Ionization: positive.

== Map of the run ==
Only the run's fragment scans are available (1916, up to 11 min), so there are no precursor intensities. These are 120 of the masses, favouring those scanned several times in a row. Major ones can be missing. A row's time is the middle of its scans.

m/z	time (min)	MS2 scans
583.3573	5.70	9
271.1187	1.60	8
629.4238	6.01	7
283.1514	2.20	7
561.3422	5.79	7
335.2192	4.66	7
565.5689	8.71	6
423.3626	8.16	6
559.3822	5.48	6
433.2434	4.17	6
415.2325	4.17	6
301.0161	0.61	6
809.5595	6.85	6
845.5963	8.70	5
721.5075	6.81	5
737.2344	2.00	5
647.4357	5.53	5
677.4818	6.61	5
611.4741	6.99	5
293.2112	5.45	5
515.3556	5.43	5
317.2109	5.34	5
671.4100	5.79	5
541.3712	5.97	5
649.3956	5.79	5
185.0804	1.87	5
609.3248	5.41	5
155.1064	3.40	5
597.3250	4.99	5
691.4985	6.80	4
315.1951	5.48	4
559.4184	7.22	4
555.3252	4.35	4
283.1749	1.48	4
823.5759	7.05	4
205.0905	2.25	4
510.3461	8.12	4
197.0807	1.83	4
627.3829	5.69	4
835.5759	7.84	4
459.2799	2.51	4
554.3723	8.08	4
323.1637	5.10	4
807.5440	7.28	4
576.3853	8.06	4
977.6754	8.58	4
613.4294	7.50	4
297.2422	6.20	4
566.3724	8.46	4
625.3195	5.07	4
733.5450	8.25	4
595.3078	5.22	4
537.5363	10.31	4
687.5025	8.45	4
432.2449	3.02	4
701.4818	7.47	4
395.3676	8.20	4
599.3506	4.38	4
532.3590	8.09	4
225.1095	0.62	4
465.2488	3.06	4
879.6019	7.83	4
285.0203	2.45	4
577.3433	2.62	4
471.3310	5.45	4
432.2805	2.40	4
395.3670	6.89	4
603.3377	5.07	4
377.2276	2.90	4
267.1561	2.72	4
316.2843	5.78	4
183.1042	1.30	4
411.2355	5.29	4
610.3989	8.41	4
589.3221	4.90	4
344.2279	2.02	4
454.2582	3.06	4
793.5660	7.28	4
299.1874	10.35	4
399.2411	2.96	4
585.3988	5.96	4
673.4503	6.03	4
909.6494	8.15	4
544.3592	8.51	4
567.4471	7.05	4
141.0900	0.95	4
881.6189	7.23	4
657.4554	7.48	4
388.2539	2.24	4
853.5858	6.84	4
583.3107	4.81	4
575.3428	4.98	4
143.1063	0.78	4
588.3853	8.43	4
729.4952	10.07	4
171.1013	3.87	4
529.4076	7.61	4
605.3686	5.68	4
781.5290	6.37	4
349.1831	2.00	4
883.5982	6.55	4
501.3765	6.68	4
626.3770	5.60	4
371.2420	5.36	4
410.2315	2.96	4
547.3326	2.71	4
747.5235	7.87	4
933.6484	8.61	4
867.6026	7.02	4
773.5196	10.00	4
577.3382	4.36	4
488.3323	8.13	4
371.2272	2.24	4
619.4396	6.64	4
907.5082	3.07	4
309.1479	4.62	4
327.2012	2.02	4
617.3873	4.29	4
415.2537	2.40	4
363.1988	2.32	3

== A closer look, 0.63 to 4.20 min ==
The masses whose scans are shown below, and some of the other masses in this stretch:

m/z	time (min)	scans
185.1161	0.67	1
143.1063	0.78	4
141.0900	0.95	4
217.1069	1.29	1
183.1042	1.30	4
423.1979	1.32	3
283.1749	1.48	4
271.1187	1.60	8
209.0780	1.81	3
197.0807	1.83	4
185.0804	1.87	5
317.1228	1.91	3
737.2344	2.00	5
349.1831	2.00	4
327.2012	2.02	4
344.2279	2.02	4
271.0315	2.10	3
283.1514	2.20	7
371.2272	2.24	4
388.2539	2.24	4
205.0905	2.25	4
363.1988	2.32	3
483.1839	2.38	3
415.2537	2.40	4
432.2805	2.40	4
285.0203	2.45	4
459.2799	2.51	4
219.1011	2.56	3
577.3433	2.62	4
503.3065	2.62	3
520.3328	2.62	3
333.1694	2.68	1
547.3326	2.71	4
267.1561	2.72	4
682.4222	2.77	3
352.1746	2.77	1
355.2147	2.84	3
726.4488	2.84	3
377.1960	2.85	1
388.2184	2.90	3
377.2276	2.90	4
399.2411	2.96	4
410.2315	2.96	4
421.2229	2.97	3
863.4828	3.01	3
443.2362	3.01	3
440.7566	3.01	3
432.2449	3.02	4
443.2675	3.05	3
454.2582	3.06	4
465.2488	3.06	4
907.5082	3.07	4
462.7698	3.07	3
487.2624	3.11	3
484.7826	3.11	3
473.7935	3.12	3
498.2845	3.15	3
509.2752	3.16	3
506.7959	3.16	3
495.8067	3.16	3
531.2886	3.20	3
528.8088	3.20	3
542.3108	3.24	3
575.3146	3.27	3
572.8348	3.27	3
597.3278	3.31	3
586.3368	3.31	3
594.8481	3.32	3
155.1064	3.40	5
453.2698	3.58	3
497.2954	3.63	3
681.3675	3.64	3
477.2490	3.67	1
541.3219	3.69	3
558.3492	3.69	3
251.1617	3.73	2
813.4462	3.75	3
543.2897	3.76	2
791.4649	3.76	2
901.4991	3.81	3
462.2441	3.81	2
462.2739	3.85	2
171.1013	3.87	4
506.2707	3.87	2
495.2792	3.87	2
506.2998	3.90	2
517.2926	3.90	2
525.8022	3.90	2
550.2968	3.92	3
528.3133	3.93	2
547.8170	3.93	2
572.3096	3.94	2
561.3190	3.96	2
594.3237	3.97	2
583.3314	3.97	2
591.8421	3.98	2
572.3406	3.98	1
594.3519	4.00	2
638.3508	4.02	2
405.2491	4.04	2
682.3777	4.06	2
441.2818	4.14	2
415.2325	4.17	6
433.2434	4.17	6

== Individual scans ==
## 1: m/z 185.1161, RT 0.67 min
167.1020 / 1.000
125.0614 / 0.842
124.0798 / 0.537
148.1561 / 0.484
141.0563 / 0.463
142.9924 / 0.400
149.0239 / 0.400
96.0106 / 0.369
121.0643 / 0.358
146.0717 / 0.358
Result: Not annotated.

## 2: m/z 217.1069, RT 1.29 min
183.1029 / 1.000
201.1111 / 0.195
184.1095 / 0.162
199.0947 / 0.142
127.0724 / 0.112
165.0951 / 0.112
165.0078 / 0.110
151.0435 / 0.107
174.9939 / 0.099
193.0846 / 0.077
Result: Tentative composition C10H17O5+. Another ion of the same compound would help confirm this.

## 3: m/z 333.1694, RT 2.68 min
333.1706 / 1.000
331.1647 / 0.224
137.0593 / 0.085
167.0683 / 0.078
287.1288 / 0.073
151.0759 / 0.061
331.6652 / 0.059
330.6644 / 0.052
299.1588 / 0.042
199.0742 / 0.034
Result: Tentative composition C19H25O5+.

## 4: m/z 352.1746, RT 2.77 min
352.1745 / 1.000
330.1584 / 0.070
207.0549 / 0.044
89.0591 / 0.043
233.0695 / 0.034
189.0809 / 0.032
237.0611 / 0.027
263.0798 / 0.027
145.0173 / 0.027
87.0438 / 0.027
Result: Low-mass fragments fit 89.0591 C4H9O2+, 87.0438 C4H7O2+. Commonly read as 89.0591 (polyethylene glycol unit), though other structures fit.

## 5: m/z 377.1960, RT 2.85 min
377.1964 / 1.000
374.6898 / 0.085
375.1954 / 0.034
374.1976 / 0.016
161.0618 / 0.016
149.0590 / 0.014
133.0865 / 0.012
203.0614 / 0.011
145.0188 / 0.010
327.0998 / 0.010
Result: No confident match or formula.

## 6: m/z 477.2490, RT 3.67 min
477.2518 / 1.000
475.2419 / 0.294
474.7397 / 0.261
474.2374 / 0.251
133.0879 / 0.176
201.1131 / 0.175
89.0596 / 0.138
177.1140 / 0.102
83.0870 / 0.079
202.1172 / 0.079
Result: Low-mass fragments fit 89.0596 C4H9O2+. Commonly read as 89.0596 (polyethylene glycol unit), though other structures fit.

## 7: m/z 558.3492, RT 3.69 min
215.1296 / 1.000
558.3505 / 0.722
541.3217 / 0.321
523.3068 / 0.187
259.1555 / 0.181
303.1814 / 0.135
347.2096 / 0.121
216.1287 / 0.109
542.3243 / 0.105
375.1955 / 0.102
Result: Tentative composition C25H52NO12+. Another ion of the same compound would help confirm this.
Peaks:
  558.3505 = C25H52NO12+ precursor
  541.3217 = C25H49O12+ loss of NH3
  303.1814 = C18H25NO3+•
  259.1555 = C16H21NO2+•
  215.1296 = C14H17NO+•

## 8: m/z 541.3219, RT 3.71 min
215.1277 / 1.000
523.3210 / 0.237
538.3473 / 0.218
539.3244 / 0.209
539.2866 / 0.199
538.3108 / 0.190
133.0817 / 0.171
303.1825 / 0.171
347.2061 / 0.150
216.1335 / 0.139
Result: The ion is C25H49O12+. A better scan would help confirm this.

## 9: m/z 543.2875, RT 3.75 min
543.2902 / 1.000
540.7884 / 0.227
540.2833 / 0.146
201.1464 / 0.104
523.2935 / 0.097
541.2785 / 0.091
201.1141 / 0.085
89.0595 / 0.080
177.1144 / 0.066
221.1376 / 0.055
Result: Low-mass fragments fit 89.0595 C4H9O2+. Commonly read as 89.0595 (polyethylene glycol unit), though other structures fit.

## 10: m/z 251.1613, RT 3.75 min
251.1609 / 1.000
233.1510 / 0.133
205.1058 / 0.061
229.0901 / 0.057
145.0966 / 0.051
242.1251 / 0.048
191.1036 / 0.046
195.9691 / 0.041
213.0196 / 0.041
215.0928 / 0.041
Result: Tentative composition C13H24NaO3+. A better scan would help confirm this.

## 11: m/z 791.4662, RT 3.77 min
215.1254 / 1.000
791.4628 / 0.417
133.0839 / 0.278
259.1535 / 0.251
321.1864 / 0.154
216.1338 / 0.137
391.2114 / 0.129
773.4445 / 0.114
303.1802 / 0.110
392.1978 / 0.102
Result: No annotation.

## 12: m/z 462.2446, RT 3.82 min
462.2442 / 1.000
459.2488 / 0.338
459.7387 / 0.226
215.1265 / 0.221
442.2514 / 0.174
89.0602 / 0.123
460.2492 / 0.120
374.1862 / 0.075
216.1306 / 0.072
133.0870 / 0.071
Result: Low-mass fragments fit 89.0602 C4H9O2+. Commonly read as 89.0602 (polyethylene glycol unit), though other structures fit.

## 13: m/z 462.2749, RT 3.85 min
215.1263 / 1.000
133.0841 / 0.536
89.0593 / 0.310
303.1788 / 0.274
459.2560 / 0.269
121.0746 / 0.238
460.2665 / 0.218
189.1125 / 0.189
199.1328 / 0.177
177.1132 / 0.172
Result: Low-mass fragments fit 89.0593 C4H9O2+. Commonly read as 89.0593 (polyethylene glycol unit), though other structures fit.

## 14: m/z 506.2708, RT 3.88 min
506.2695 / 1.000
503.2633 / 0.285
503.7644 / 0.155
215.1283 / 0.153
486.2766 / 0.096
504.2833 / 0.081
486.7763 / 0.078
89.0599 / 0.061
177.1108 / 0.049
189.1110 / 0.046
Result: Tentative composition C25H41NNaO8+. Another ion of the same compound would help confirm this.

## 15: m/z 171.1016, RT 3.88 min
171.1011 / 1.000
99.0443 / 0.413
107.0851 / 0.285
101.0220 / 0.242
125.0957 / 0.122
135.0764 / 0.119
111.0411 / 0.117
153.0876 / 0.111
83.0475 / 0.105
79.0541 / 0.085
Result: Tentative composition C9H15O3+. A better scan would help confirm this.

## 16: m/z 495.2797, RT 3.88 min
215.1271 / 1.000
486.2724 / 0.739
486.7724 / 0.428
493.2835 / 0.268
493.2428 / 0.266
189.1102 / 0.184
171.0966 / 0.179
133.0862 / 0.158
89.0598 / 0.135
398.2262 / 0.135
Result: Low-mass fragments fit 133.0862 C6H13O3+, 89.0598 C4H9O2+. Commonly read as 133.0862 (polyethylene glycol unit), though other structures fit.

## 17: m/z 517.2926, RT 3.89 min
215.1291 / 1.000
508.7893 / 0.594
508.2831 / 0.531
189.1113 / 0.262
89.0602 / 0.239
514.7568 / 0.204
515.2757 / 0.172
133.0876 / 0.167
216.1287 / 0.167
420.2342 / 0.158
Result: Low-mass fragments fit 89.0602 C4H9O2+. Commonly read as 89.0602 (polyethylene glycol unit), though other structures fit.

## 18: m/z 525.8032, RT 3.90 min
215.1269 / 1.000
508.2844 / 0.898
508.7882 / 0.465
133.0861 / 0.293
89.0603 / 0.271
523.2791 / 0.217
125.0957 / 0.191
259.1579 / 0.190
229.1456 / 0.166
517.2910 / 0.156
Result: Low-mass fragments fit 133.0861 C6H13O3+, 125.0957 C8H13O+. Commonly read as 133.0861 (polyethylene glycol unit), though other structures fit.

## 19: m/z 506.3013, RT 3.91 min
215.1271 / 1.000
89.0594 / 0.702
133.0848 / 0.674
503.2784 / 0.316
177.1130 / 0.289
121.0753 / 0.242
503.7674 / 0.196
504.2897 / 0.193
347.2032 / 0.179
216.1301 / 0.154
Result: Low-mass fragments fit 121.0753 C7H9N2+, 89.0594 C4H9O2+. Commonly read as 89.0594 (polyethylene glycol unit), though other structures fit.

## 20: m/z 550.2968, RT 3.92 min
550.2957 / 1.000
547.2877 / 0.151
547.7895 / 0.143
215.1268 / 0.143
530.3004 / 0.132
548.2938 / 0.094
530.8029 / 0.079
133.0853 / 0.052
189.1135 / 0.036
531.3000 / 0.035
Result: Unassigned.

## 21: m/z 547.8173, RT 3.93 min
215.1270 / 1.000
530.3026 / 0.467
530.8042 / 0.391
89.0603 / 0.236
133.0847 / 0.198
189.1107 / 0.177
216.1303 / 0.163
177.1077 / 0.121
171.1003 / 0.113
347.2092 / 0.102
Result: Low-mass fragments fit 89.0603 C4H9O2+. Commonly read as 89.0603 (polyethylene glycol unit), though other structures fit.

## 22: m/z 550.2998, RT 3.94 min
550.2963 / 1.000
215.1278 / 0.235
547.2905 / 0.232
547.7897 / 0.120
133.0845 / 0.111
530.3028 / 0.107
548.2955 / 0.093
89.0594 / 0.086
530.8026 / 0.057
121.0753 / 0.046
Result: Low-mass fragments fit 121.0753 C7H9N2+, 89.0594 C4H9O2+. Commonly read as 89.0594 (polyethylene glycol unit), though other structures fit.

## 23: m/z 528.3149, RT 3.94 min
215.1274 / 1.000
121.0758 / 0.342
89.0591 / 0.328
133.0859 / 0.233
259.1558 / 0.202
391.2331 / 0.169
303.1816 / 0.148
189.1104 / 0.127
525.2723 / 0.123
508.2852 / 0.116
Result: Low-mass fragments fit 133.0859 C6H13O3+, 121.0758 C7H9N2+, 89.0591 C4H9O2+. Commonly read as 133.0859 (polyethylene glycol unit), 89.0591 (polyethylene glycol unit), though other structures fit.

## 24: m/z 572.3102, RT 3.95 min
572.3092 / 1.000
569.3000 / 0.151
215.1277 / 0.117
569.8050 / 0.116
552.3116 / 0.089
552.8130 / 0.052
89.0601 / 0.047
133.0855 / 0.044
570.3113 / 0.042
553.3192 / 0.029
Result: Low-mass fragments fit 133.0855 C6H13O3+, 89.0601 C4H9O2+. Commonly read as 133.0855 (polyethylene glycol unit), 89.0601 (polyethylene glycol unit), though other structures fit.

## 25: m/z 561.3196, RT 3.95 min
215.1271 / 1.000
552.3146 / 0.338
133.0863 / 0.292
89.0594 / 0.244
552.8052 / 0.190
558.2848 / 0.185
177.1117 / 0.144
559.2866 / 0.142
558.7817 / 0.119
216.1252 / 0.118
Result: Low-mass fragments fit 133.0863 C6H13O3+, 89.0594 C4H9O2+. Commonly read as 133.0863 (polyethylene glycol unit), 89.0594 (polyethylene glycol unit), though other structures fit.

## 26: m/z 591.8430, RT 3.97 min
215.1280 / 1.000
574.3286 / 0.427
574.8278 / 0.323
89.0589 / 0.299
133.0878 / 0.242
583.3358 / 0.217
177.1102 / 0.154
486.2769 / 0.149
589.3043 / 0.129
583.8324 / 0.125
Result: Low-mass fragments fit 89.0589 C4H9O2+. Commonly read as 89.0589 (polyethylene glycol unit), though other structures fit.

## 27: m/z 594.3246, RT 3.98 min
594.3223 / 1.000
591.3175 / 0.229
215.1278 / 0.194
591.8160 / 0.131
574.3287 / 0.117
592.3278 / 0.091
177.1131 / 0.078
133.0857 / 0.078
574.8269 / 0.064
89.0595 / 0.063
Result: Low-mass fragments fit 133.0857 C6H13O3+, 89.0595 C4H9O2+. Commonly read as 133.0857 (polyethylene glycol unit), 89.0595 (polyethylene glycol unit), though other structures fit.

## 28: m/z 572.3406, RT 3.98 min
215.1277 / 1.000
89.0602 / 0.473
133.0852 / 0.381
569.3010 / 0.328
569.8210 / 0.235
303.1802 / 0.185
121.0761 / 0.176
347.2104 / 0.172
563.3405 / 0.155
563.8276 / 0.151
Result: [M+H]+ of C24H49N3O12; best candidate, uncertain: [N-]=[N+]=NCCOCCOCCOCCOCCOCCOCCOCCOCCOCCOCCOCCO. A better scan would help confirm this.
Structure candidates for C24H49N3O12 [M+H]+, most likely first:
  [N-]=[N+]=NCCOCCOCCOCCOCCOCCOCCOCCOCCOCCOCCOCCO 67%
  not listed 33%
Peaks:
  303.1802 = C15H27O6+
  215.1277 = C11H19O4+
  133.0852 = C6H13O3+
  121.0761 = C7H9N2+
  89.0602 = C4H9O2+

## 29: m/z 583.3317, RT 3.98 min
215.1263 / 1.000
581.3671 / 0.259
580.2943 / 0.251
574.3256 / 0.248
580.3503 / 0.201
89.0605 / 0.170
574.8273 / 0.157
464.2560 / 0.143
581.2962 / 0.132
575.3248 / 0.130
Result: Unassigned.

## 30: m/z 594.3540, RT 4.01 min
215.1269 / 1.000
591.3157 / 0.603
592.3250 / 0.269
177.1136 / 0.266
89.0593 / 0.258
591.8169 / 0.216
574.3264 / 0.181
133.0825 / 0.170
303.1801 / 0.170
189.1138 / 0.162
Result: Low-mass fragments fit 89.0593 C4H9O2+. Commonly read as 89.0593 (polyethylene glycol unit), though other structures fit.

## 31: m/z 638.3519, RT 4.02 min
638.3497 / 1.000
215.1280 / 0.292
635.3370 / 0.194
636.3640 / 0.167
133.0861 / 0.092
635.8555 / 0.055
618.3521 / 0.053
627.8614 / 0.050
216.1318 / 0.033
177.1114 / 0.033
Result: Low-mass fragments fit 133.0861 C6H13O3+. Commonly read as 133.0861 (polyethylene glycol unit), though other structures fit.

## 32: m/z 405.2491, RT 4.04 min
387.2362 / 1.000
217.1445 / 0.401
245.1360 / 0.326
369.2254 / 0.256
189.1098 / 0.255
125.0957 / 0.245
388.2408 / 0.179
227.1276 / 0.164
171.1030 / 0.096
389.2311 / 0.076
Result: Tentative composition C20H37O8+. A better scan would help confirm this.
Peaks:
  387.2362 = C20H35O7+ loss of H2O
  369.2254 = C20H33O6+ loss of 2 H2O
  227.1276 = C12H19O4+
  125.0957 = C8H13O+

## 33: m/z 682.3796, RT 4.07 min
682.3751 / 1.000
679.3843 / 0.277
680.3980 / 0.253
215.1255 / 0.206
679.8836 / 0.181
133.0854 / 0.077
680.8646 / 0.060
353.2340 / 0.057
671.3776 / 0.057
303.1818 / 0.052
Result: No annotation.

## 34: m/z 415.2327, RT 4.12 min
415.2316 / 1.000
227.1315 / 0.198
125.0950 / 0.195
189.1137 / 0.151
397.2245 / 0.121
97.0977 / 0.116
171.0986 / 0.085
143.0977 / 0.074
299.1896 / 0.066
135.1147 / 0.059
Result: No annotation.

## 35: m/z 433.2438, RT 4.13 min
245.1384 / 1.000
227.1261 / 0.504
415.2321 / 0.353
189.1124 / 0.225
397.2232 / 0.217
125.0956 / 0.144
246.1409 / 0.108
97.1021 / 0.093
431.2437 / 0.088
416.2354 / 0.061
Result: Tentative composition C21H37O9+. A better scan would help confirm this.
Peaks:
  415.2321 = C21H35O8+ loss of H2O
  245.1384 = C12H21O5+
  189.1124 = C9H17O4+
  125.0956 = C8H13O+

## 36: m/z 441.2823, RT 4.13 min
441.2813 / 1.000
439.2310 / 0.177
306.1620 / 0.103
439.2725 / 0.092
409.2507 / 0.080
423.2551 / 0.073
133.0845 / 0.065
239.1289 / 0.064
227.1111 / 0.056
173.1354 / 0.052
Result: Unknown.

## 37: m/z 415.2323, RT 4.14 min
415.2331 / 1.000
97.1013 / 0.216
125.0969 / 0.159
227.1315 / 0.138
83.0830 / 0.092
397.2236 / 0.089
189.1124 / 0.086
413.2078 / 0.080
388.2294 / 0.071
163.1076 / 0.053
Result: Tentative composition C21H35O8+. A better scan would help confirm this.

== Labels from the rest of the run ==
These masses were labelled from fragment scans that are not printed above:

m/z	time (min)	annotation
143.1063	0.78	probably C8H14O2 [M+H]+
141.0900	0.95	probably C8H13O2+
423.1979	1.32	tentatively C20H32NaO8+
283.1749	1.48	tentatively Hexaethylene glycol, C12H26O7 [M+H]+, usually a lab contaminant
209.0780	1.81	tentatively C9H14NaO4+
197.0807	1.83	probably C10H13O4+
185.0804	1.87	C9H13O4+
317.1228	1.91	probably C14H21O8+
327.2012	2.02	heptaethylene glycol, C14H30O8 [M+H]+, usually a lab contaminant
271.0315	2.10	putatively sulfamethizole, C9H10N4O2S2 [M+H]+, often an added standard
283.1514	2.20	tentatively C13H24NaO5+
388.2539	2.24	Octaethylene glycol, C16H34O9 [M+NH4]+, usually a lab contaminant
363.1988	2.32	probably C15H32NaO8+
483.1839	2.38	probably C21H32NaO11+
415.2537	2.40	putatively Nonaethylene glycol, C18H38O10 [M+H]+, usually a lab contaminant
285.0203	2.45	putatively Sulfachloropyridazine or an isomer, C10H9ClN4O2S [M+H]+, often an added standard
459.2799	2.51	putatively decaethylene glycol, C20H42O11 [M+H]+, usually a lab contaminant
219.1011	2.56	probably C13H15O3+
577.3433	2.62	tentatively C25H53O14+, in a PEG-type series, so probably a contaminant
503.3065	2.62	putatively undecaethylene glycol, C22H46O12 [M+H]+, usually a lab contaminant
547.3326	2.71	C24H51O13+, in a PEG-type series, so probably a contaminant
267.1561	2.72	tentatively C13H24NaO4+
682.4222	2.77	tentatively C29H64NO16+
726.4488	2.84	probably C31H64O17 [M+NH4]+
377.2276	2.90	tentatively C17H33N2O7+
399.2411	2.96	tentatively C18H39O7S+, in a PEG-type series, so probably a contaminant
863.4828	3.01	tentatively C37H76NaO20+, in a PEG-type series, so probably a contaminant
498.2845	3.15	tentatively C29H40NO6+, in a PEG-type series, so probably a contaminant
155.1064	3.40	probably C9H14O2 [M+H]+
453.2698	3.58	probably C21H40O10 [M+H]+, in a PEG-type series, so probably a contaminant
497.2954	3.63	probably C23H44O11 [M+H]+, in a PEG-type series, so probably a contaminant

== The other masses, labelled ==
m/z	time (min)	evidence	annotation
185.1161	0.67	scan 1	unlabelled
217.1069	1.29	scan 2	tentatively C10H17O5+
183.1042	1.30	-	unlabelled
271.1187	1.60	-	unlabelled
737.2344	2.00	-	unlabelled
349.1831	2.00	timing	probably [M+Na]+ of the molecule that gives 327.2012 (heptaethylene glycol), usually a lab contaminant
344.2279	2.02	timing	probably [M+NH4]+ of the molecule that gives 327.2012 (heptaethylene glycol), usually a lab contaminant
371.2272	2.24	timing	probably [M+H]+ of the molecule that gives 388.2539 (Octaethylene glycol), usually a lab contaminant
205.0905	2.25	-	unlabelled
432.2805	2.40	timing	probably [M+NH4]+ of the molecule that gives 415.2537 (putatively Nonaethylene glycol), usually a lab contaminant
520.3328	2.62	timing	probably [M+NH4]+ of the molecule that gives 503.3065 (putatively undecaethylene glycol), usually a lab contaminant
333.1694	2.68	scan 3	tentatively C19H25O5+, in a PEG-type series, so probably a contaminant
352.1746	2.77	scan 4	unlabelled
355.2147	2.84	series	probably an ethoxylated polymer, one of a series with steps of C2H4O
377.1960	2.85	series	probably an ethoxylated polymer, one of a series with steps of C2H4O
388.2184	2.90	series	probably an ethoxylated polymer, one of a series with steps of C2H4O
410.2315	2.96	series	probably an ethoxylated polymer, one of a series with steps of C2H4O
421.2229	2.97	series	probably an ethoxylated polymer, one of a series with steps of C2H4O
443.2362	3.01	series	probably an ethoxylated polymer, one of a series with steps of C2H4O
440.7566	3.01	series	probably an ethoxylated polymer, one of a series with steps of C2H4O
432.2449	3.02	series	probably an ethoxylated polymer, one of a series with steps of C2H4O
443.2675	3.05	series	probably an ethoxylated polymer, one of a series with steps of C2H4O
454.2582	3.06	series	probably an ethoxylated polymer, one of a series with steps of C2H4O
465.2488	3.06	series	probably an ethoxylated polymer, one of a series with steps of C2H4O
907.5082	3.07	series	probably an ethoxylated polymer, one of a series with steps of C2H4O
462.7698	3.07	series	probably an ethoxylated polymer, one of a series with steps of C2H4O
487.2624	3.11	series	probably an ethoxylated polymer, one of a series with steps of C2H4O
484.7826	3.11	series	probably an ethoxylated polymer, one of a series with steps of C2H4O
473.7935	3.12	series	probably an ethoxylated polymer, one of a series with steps of C2H4O
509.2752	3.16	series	probably an ethoxylated polymer, one of a series with steps of C2H4O
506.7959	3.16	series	probably an ethoxylated polymer, one of a series with steps of C2H4O
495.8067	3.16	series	probably an ethoxylated polymer, one of a series with steps of C2H4O
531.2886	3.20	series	probably an ethoxylated polymer, one of a series with steps of C2H4O
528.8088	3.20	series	probably an ethoxylated polymer, one of a series with steps of C2H4O
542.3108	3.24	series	probably an ethoxylated polymer, one of a series with steps of C2H4O
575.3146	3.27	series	probably an ethoxylated polymer, one of a series with steps of C2H4O
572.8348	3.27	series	probably an ethoxylated polymer, one of a series with steps of C2H4O
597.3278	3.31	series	probably an ethoxylated polymer, one of a series with steps of C2H4O
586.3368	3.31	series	probably an ethoxylated polymer, one of a series with steps of C2H4O
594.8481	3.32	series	probably an ethoxylated polymer, one of a series with steps of C2H4O
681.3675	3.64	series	probably an ethoxylated polymer, one of a series with steps of C2H4O
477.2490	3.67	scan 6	unlabelled
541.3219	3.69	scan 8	probably C25H49O12+, in a PEG-type series, so probably a contaminant
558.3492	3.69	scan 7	tentatively C25H52NO12+, in a PEG-type series, so probably a contaminant
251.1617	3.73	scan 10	tentatively C13H24NaO3+
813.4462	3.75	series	probably an ethoxylated polymer, one of a series with steps of C2H4O
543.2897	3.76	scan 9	unlabelled
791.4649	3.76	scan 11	unlabelled
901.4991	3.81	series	probably an ethoxylated polymer, one of a series with steps of C2H4O
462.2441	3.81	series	probably an ethoxylated polymer, one of a series with steps of C2H4O
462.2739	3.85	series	probably an ethoxylated polymer, one of a series with steps of C2H4O
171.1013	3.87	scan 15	tentatively C9H15O3+
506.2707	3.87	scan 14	tentatively C25H41NNaO8+, in a PEG-type series, so probably a contaminant
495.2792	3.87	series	probably an ethoxylated polymer, one of a series with steps of C2H4O
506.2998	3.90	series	probably an ethoxylated polymer, one of a series with steps of C2H4O
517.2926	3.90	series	probably an ethoxylated polymer, one of a series with steps of C2H4O
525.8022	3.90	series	probably an ethoxylated polymer, one of a series with steps of C2H4O
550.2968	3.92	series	probably an ethoxylated polymer, one of a series with steps of C2H4O
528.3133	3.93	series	probably an ethoxylated polymer, one of a series with steps of C2H4O
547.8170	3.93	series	probably an ethoxylated polymer, one of a series with steps of C2H4O
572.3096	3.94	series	probably an ethoxylated polymer, one of a series with steps of C2H4O
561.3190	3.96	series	probably an ethoxylated polymer, one of a series with steps of C2H4O
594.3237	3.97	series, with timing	probably [M+Na]+ of the molecule that gives 572.3406 (C24H49N3O12), usually a lab contaminant
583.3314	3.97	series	probably an ethoxylated polymer, one of a series with steps of C2H4O
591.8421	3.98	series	probably an ethoxylated polymer, one of a series with steps of C2H4O
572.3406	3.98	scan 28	tentatively [N-]=[N+]=NCCOCCOCCOCCOCCOCCOCCOCCOCCOCCOCCOCCO, C24H49N3O12 [M+H]+, usually a lab contaminant
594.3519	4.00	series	probably an ethoxylated polymer, one of a series with steps of C2H4O
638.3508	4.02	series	probably an ethoxylated polymer, one of a series with steps of C2H4O
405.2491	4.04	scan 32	tentatively C20H37O8+
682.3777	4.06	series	probably an ethoxylated polymer, one of a series with steps of C2H4O
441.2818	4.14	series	probably an ethoxylated polymer, one of a series with steps of C2H4O
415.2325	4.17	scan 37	tentatively C21H35O8+
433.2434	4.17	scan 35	tentatively C21H37O9+

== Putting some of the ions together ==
- At 2.02 min, 3 masses probably come from one molecule, heptaethylene glycol (C14H30O8), usually a lab contaminant: 327.2012 [M+H]+, 349.1831 [M+Na]+ and 344.2279 [M+NH4]+.
- At 2.24 min, 2 masses probably come from one molecule, Octaethylene glycol (C16H34O9), usually a lab contaminant: 388.2539 [M+NH4]+ and 371.2272 [M+H]+.
- At 2.40 min, 2 masses probably come from one molecule, putatively Nonaethylene glycol (C18H38O10), usually a lab contaminant: 415.2537 [M+H]+ and 432.2805 [M+NH4]+.
- At 2.62 min, 2 masses probably come from one molecule, putatively undecaethylene glycol (C22H46O12), usually a lab contaminant: 503.3065 [M+H]+ and 520.3328 [M+NH4]+.
- At 3.98 min, 2 masses probably come from one molecule, tentatively [N-]=[N+]=NCCOCCOCCOCCOCCOCCOCCOCCOCCOCCOCCOCCO (C24H49N3O12), usually a lab contaminant: 572.3406 [M+H]+ and 594.3237 [M+Na]+.